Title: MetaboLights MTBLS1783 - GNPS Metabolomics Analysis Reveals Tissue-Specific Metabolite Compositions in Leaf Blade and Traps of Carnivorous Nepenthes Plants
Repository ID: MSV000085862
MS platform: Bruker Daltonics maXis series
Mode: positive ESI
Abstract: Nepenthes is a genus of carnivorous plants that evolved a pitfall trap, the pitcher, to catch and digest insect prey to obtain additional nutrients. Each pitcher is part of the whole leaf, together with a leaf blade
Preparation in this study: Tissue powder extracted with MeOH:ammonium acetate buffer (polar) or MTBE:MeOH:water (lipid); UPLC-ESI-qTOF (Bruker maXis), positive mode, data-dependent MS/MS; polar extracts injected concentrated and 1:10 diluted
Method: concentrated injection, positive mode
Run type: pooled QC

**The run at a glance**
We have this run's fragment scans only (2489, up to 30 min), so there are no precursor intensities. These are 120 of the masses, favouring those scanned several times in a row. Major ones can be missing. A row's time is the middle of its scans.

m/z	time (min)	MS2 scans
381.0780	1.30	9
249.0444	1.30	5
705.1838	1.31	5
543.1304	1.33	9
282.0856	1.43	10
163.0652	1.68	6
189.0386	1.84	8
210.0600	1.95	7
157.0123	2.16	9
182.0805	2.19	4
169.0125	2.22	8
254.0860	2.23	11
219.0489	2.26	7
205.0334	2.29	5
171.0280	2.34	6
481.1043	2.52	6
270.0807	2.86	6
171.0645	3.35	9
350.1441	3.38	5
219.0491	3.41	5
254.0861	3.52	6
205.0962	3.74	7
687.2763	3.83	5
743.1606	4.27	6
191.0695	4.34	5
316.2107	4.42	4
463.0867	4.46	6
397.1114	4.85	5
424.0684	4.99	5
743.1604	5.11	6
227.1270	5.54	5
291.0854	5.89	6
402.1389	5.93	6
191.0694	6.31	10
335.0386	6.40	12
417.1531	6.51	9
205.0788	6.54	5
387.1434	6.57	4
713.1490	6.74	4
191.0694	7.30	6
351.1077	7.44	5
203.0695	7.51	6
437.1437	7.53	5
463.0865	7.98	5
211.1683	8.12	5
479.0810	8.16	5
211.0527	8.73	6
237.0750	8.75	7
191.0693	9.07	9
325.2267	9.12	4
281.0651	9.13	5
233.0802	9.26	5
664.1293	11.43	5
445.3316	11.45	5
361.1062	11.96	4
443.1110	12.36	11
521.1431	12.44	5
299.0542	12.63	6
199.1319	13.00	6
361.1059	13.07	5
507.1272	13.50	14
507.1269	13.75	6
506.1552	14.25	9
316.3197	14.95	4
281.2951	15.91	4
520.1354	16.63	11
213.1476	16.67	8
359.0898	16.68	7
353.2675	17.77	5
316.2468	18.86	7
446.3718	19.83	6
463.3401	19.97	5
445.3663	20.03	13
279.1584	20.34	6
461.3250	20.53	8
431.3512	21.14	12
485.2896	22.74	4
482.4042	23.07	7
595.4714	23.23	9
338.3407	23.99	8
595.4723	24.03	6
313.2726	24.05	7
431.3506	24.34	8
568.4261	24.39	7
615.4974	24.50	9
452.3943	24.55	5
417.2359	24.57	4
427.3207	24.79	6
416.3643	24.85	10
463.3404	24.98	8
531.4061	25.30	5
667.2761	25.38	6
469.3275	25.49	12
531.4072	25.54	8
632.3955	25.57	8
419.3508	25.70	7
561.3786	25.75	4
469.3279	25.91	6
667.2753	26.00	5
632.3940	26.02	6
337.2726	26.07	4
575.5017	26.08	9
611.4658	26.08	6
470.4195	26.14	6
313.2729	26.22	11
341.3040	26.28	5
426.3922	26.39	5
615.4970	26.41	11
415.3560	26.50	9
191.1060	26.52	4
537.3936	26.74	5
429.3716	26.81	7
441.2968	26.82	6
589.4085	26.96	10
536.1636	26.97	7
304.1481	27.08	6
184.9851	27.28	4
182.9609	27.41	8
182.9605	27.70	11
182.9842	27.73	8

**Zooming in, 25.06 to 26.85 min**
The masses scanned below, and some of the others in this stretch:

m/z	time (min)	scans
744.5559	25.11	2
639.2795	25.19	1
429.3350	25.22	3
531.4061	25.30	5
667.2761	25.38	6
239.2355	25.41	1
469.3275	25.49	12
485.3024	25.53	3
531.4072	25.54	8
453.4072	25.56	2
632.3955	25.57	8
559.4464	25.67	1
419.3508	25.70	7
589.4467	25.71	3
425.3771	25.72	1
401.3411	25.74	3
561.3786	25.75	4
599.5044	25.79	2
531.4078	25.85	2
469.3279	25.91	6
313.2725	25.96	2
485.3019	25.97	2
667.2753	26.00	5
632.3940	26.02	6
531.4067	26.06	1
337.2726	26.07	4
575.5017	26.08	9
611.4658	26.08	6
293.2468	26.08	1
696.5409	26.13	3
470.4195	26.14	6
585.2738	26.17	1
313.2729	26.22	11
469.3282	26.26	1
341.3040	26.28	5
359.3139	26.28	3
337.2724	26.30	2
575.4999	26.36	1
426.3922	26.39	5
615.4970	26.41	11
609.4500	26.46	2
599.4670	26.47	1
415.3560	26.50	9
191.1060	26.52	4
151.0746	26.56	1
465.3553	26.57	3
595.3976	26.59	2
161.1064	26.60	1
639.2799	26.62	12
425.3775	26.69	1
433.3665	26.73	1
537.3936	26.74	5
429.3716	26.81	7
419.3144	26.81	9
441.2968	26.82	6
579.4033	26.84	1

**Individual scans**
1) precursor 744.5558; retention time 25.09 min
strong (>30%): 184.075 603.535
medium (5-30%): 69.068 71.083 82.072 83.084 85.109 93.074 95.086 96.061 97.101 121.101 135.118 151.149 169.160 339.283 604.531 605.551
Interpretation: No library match. Formula: undetermined. Fragments with one fitting formula: 121.101 C9H13+, 97.101 C7H13+, 95.086 C7H11+.

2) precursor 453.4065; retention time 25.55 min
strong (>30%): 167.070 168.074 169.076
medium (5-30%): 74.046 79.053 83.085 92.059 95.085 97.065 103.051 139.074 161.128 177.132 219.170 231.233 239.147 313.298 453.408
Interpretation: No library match. Formula: undetermined. Fragments with one fitting formula: 161.128 C7H17N2O2+, 97.065 C6H9O+, 83.085 C6H11+.

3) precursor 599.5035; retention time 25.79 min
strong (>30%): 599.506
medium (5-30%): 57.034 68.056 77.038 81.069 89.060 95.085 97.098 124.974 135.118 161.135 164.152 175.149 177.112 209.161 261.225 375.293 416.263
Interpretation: Best ion formula, uncertain: C39H67O4+. Another ion of the same compound would help confirm this.

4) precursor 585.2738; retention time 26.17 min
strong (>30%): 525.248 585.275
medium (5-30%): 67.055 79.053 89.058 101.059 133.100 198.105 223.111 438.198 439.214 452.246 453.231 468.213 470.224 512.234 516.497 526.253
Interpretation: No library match. Formula: undetermined. Fragments with one fitting formula: 101.059 C5H9O2+, 67.055 C5H7+.

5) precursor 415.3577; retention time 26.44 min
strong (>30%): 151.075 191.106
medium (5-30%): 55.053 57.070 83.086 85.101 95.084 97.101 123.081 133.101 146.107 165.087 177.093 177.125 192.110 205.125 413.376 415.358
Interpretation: Best ion formula, uncertain: C28H47O2+. A better scan would help confirm this. (p = 0.89).
Peak formulas, by exact mass: 415.358 precursor; 191.106 C12H15O2+; 151.075 C9H11O2+; 133.101 C10H13+; 123.081 C8H11O+; 97.101 C7H13+; 85.101 C6H13+; 83.086 C6H11+; 57.070 C4H9+; 55.053 C4H7+
Structure candidates for C28H46O2 [M+H]+, most likely first: dehydro-gamma-tocopherol, Cc1c(O)cc2c(c1C)OC(C)(CCCC(C)CCCC(C)CCCC(C)C)C=C2 (0.11); CC(=CCCC1(C)CCc2cc(O)c(C)c(C)c2O1)CCCC(C)CCCC(C)C (0.10); CC(C)=CCCC(C)CCCC(C)CCCC1(C)CCc2cc(O)c(C)c(C)c2O1 (0.09); CC(=CCCC(C)CCCC1(C)CCc2cc(O)c(C)c(C)c2O1)CCCC(C)C (0.07); CC(=CCCC(C)CCCC1(C)CCc2c(C)c(O)cc(C)c2O1)CCCC(C)C (0.05); something else (0.58)

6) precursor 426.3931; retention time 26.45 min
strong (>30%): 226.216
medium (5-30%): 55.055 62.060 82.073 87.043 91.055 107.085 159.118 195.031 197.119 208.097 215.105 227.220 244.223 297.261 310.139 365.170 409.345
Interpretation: Best ion formula, uncertain: C26H52NO3+.

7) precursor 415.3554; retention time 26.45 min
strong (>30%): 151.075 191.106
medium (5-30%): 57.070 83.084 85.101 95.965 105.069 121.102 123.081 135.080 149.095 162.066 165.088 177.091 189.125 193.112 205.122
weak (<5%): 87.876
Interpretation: Ion formula C28H47O2+; adduct and structure open. A better scan would help confirm this. (p = 0.91).
Peak formulas, by exact mass: 205.122 C13H17O2+; 191.106 C12H15O2+; 177.091 C11H13O2+; 151.075 C9H11O2+; 135.080 C9H11O+; 121.102 C9H13+; 85.101 C6H13+; 57.070 C4H9+
Structure candidates for C28H46O2 [M+H]+, most likely first: dehydro-gamma-tocopherol, Cc1c(O)cc2c(c1C)OC(C)(CCCC(C)CCCC(C)CCCC(C)C)C=C2 (0.11); CC(=CCCC1(C)CCc2cc(O)c(C)c(C)c2O1)CCCC(C)CCCC(C)C (0.10); CC(C)=CCCC(C)CCCC(C)CCCC1(C)CCc2cc(O)c(C)c(C)c2O1 (0.09); CC(=CCCC(C)CCCC1(C)CCc2cc(O)c(C)c(C)c2O1)CCCC(C)C (0.07); CC(=CCCC(C)CCCC1(C)CCc2c(C)c(O)cc(C)c2O1)CCCC(C)C (0.05); something else (0.58)

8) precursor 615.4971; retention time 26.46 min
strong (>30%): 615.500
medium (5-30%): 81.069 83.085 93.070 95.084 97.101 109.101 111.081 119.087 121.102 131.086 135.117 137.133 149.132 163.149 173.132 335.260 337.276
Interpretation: Ion formula C39H67O5+; adduct and structure open. (p = 0.99). Likely class: Glycerolipids.
Peak formulas, by exact mass: 615.500 precursor; 173.132 C13H17+; 163.149 C12H19+; 149.132 C11H17+; 137.133 C10H17+; 135.117 C10H15+; 131.086 C10H11+; 121.102 C9H13+; 111.081 C7H11O+; 109.101 C8H13+; 97.101 C7H13+; 93.070 C7H9+; 83.085 C6H11+; 81.069 C6H9+

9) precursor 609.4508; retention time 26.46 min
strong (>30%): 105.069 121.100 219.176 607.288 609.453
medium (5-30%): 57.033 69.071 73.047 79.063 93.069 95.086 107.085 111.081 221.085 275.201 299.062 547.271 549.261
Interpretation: Best ion formula, uncertain: C39H61O5+. A better scan would help confirm this.

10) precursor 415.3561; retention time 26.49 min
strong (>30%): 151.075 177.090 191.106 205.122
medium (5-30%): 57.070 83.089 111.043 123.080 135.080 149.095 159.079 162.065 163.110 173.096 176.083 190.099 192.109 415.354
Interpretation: Best ion formula, uncertain: C28H47O2+. (p = 0.55).
Peak formulas, by exact mass: 415.354 precursor; 205.122 C13H17O2+; 191.106 C12H15O2+; 177.090 C11H13O2+; 173.096 C12H13O+; 159.079 C11H11O+; 151.075 C9H11O2+; 149.095 C10H13O+; 135.080 C9H11O+; 123.080 C8H11O+; 57.070 C4H9+
Structure candidates for C28H46O2 [M+H]+, most likely first: CC(=CCC1=CC(=O)C(C)=C(C)C1=O)CCCC(C)CCCC(C)CCCC(C)C (0.15); CC(C)=CCCC(C)CCCC(C)CCCC1(C)CCc2cc(O)c(C)c(C)c2O1 (0.08); something else (0.77)

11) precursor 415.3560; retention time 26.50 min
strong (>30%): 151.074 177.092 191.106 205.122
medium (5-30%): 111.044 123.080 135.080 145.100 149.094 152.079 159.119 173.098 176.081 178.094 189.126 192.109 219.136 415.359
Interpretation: Ion formula C28H47O2+; adduct and structure open. A better scan would help confirm this. (p = 0.91).
Peak formulas, by exact mass: 415.359 precursor; 205.122 C13H17O2+; 191.106 C12H15O2+; 151.074 C9H11O2+; 135.080 C9H11O+; 123.080 C8H11O+; 111.044 C6H7O2+
Structure candidates for C28H46O2 [M+H]+, most likely first: dehydro-gamma-tocopherol, Cc1c(O)cc2c(c1C)OC(C)(CCCC(C)CCCC(C)CCCC(C)C)C=C2 (0.11); CC(=CCCC1(C)CCc2cc(O)c(C)c(C)c2O1)CCCC(C)CCCC(C)C (0.10); CC(C)=CCCC(C)CCCC(C)CCCC1(C)CCc2cc(O)c(C)c(C)c2O1 (0.09); CC(=CCCC(C)CCCC1(C)CCc2cc(O)c(C)c(C)c2O1)CCCC(C)C (0.07); CC(=CCCC(C)CCCC1(C)CCc2c(C)c(O)cc(C)c2O1)CCCC(C)C (0.05); something else (0.58)

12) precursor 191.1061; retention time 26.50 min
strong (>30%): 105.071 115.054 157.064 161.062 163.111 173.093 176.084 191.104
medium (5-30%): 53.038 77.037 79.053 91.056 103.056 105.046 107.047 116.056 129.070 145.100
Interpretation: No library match. Formula: undetermined. Precursor loses CO to 163.111, CH2O2 to 145.100. Fragments with one fitting formula: 163.111 C11H15O+, 145.100 C11H13+, 129.070 C10H9+, 115.054 C9H7+.

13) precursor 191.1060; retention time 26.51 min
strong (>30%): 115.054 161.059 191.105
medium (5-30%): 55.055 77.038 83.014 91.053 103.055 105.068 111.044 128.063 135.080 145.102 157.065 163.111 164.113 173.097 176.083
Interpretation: Ion formula C12H15O2+; adduct and structure open.

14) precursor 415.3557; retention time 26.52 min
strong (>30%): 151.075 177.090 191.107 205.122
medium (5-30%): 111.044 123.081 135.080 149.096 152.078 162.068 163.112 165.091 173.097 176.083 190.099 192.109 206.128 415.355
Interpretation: Best ion formula, uncertain: C28H47O2+. (p = 0.55).
Peak formulas, by exact mass: 415.355 precursor; 205.122 C13H17O2+; 191.107 C12H15O2+; 177.090 C11H13O2+; 176.083 C11H12O2+•; 165.091 C10H13O2+; 163.112 C11H15O+; 151.075 C9H11O2+; 149.096 C10H13O+; 135.080 C9H11O+; 123.081 C8H11O+; 111.044 C6H7O2+
Structure candidates for C28H46O2 [M+H]+, most likely first: CC(=CCC1=CC(=O)C(C)=C(C)C1=O)CCCC(C)CCCC(C)CCCC(C)C (0.16); CC(C)=CCCC(C)CCCC(C)CCCC1(C)CCc2cc(O)c(C)c(C)c2O1 (0.08); something else (0.76)

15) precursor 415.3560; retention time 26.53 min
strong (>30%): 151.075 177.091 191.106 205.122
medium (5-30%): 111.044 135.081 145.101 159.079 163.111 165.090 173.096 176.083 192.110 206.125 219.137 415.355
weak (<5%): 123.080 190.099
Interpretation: Best ion formula, uncertain: C28H47O2+. (p = 0.55).
Peak formulas, by exact mass: 415.355 precursor; 219.137 C14H19O2+; 205.122 C13H17O2+; 191.106 C12H15O2+; 177.091 C11H13O2+; 176.083 C11H12O2+•; 173.096 C12H13O+; 165.090 C10H13O2+; 163.111 C11H15O+; 151.075 C9H11O2+; 145.101 C11H13+; 135.081 C9H11O+; 123.080 C8H11O+; 111.044 C6H7O2+
Structure candidates for C28H46O2 [M+H]+, most likely first: CC(=CCC1=CC(=O)C(C)=C(C)C1=O)CCCC(C)CCCC(C)CCCC(C)C (0.16); CC(C)=CCCC(C)CCCC(C)CCCC1(C)CCc2cc(O)c(C)c(C)c2O1 (0.08); something else (0.76)

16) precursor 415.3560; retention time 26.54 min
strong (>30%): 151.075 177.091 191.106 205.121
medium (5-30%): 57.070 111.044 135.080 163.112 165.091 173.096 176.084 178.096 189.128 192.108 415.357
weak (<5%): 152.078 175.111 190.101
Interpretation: Best ion formula, uncertain: C28H47O2+. (p = 0.55).
Peak formulas, by exact mass: 415.357 precursor; 205.121 C13H17O2+; 191.106 C12H15O2+; 189.128 C13H17O+; 177.091 C11H13O2+; 176.084 C11H12O2+•; 175.111 C12H15O+; 173.096 C12H13O+; 165.091 C10H13O2+; 163.112 C11H15O+; 151.075 C9H11O2+; 135.080 C9H11O+; 111.044 C6H7O2+; 57.070 C4H9+
Structure candidates for C28H46O2 [M+H]+, most likely first: CC(=CCC1=CC(=O)C(C)=C(C)C1=O)CCCC(C)CCCC(C)CCCC(C)C (0.16); CC(C)=CCCC(C)CCCC(C)CCCC1(C)CCc2cc(O)c(C)c(C)c2O1 (0.08); something else (0.76)

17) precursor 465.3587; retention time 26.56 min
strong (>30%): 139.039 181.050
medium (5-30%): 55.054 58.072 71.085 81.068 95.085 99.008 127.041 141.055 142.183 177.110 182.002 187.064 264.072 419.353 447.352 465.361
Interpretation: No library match. Formula: undetermined. Precursor loses CH2O2 to 419.353. Fragments with one fitting formula: 139.039 C7H7O3+, 99.008 C4H3O3+, 95.085 C7H11+, 71.085 C5H11+, 55.054 C4H7+.

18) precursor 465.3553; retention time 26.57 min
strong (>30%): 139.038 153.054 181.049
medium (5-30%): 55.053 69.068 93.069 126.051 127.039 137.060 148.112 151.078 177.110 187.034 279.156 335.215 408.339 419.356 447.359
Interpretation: Ion formula C28H49O5+; adduct and structure open.

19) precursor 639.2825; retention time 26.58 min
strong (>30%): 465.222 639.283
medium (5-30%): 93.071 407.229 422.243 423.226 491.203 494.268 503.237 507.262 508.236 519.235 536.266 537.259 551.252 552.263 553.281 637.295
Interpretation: Best ion formula, uncertain: C36H39N4O7+. A better scan would help confirm this. (p = 0.66).
Peak formulas, by exact mass: 639.283 precursor; 553.281 C33H37N4O4+ (loss of C3H2O3); 552.263 C34H36N2O5+•; 551.252 C34H35N2O5+ (loss of C2H4N2O2); 519.235 C29H33N3O6+•; 508.236 C35H30N3O+; 494.268 C33H36NO3+; 491.203 C27H29N3O6+•; 422.243 C25H32N3O3+; 407.229 C20H31N4O5+

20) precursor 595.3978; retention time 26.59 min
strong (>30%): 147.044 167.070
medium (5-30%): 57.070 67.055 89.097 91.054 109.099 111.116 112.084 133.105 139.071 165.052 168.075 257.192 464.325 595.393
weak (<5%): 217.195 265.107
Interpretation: Best ion formula, uncertain: C37H55O6+. (p = 0.65).
Peak formulas, by exact mass: 595.393 precursor; 265.107 C14H17O5+; 217.195 C16H25+; 167.070 C9H11O3+; 147.044 C9H7O2+; 111.116 C8H15+; 91.054 C7H7+; 89.097 C5H13O+; 67.055 C5H7+; 57.070 C4H9+

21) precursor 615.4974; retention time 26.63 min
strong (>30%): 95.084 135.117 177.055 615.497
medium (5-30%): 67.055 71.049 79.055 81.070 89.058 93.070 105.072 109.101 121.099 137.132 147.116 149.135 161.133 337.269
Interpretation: Best ion formula, uncertain: C39H67O5+.
Peak formulas, by exact mass: 615.497 precursor; 177.055 C10H9O3+; 147.116 C11H15+; 137.132 C10H17+; 135.117 C10H15+; 109.101 C8H13+; 95.084 C7H11+; 93.070 C7H9+; 81.070 C6H9+; 79.055 C6H7+; 71.049 C4H7O+; 67.055 C5H7+

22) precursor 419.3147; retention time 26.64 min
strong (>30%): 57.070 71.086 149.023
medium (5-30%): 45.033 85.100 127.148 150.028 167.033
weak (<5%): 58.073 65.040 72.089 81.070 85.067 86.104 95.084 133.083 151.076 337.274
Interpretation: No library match. Formula: undetermined. Fragments with one fitting formula: 127.148 C9H19+, 85.100 C6H13+, 57.070 C4H9+, 45.033 C2H5O+.

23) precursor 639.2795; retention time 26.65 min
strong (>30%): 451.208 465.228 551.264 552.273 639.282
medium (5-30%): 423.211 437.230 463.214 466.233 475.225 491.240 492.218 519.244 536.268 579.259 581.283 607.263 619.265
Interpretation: Best ion formula, uncertain: C36H39N4O7+. (p = 0.59). Likely class: Tetrapyrroles and derivatives.
Peak formulas, by exact mass: 639.282 precursor; 579.259 C34H35N4O5+ (loss of C2H4O2); 552.273 C35H38NO5+ (loss of CHN3O2); 551.264 C33H35N4O4+ (loss of C3H4O3); 536.268 C34H36N2O4+•; 492.218 C32H30NO4+; 491.240 C28H33N3O5+•; 466.233 C26H32N3O5+; 451.208 C25H29N3O5+•

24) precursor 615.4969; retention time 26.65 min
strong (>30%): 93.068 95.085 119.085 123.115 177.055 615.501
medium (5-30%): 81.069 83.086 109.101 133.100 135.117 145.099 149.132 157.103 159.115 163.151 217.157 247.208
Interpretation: Best ion formula, uncertain: C39H67O5+.

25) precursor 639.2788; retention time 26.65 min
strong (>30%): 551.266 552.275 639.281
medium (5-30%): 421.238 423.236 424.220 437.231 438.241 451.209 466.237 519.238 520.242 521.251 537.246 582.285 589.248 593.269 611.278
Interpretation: Best ion formula, uncertain: C36H39N4O7+. (p = 0.82). Likely class: Tetrapyrroles and derivatives.
Peak formulas, by exact mass: 639.281 precursor; 582.285 C34H38N4O5+•; 552.275 C35H38NO5+ (loss of CHN3O2); 537.246 C29H35N3O7+•; 520.242 C29H34N3O6+; 466.237 C31H32NO3+; 437.231 C27H33O5+

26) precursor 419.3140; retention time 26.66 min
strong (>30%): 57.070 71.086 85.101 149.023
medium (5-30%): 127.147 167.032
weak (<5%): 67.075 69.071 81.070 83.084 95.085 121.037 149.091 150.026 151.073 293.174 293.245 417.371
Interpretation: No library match. Tentative formulas, best first: C26H43O4+, score 0.86. Top candidate: [M+H]+ of C26H42O4. If C26H43O4+: assigned product ions: 149.023 C8H5O3+, 85.101 C6H13+, 71.086 C5H11+, 57.070 C4H9+.

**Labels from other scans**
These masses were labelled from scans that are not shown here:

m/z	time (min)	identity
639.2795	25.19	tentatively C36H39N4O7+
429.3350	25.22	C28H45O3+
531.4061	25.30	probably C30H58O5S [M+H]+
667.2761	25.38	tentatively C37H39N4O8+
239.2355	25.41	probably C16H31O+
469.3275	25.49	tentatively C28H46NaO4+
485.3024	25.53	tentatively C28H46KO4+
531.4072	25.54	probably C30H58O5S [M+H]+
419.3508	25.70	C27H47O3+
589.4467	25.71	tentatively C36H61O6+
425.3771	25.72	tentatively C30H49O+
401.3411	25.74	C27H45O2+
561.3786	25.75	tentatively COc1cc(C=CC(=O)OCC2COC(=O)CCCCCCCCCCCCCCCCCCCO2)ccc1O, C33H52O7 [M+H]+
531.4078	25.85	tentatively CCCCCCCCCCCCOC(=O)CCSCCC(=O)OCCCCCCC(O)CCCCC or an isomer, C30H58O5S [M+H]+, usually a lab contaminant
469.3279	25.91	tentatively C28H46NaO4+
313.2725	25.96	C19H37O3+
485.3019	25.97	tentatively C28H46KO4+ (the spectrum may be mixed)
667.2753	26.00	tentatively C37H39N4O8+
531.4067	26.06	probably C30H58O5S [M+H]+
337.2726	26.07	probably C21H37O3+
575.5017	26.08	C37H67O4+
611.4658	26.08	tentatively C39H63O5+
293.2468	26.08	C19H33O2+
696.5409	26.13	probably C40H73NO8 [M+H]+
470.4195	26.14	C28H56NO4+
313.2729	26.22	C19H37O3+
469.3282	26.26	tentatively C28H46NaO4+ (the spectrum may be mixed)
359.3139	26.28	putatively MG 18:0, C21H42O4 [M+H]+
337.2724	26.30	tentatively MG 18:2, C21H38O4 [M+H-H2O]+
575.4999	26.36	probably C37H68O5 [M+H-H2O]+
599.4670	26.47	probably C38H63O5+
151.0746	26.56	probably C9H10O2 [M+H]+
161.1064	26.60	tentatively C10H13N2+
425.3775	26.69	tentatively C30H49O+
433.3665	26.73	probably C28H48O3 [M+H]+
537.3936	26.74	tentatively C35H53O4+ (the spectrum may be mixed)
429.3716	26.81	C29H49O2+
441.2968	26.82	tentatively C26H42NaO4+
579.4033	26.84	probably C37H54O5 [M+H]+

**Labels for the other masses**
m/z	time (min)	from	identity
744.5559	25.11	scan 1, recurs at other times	no label (perhaps background, or a peak's tail)
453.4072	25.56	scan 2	no label
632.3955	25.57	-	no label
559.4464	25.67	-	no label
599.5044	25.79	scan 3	tentatively C39H67O4+
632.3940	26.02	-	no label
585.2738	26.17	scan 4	no label
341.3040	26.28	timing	probably [M+H-H2O]+ of the molecule that gives 359.3139 (putatively MG 18:0)
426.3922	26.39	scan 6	tentatively C26H52NO3+
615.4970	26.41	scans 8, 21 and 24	C39H67O5+
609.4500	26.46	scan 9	tentatively C39H61O5+
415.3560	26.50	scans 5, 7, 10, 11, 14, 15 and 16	tentatively C28H47O2+
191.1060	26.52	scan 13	probably C12H15O2+
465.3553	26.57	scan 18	probably C28H49O5+
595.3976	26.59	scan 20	tentatively C37H55O6+
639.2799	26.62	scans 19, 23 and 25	tentatively C36H39N4O7+
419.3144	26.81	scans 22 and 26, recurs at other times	no label (perhaps background, or a peak's tail)

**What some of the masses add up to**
- At 26.28 min, 2 masses probably come from one molecule, putatively MG 18:0 (C21H42O4): 359.3139 [M+H]+ and 341.3040 [M+H-H2O]+.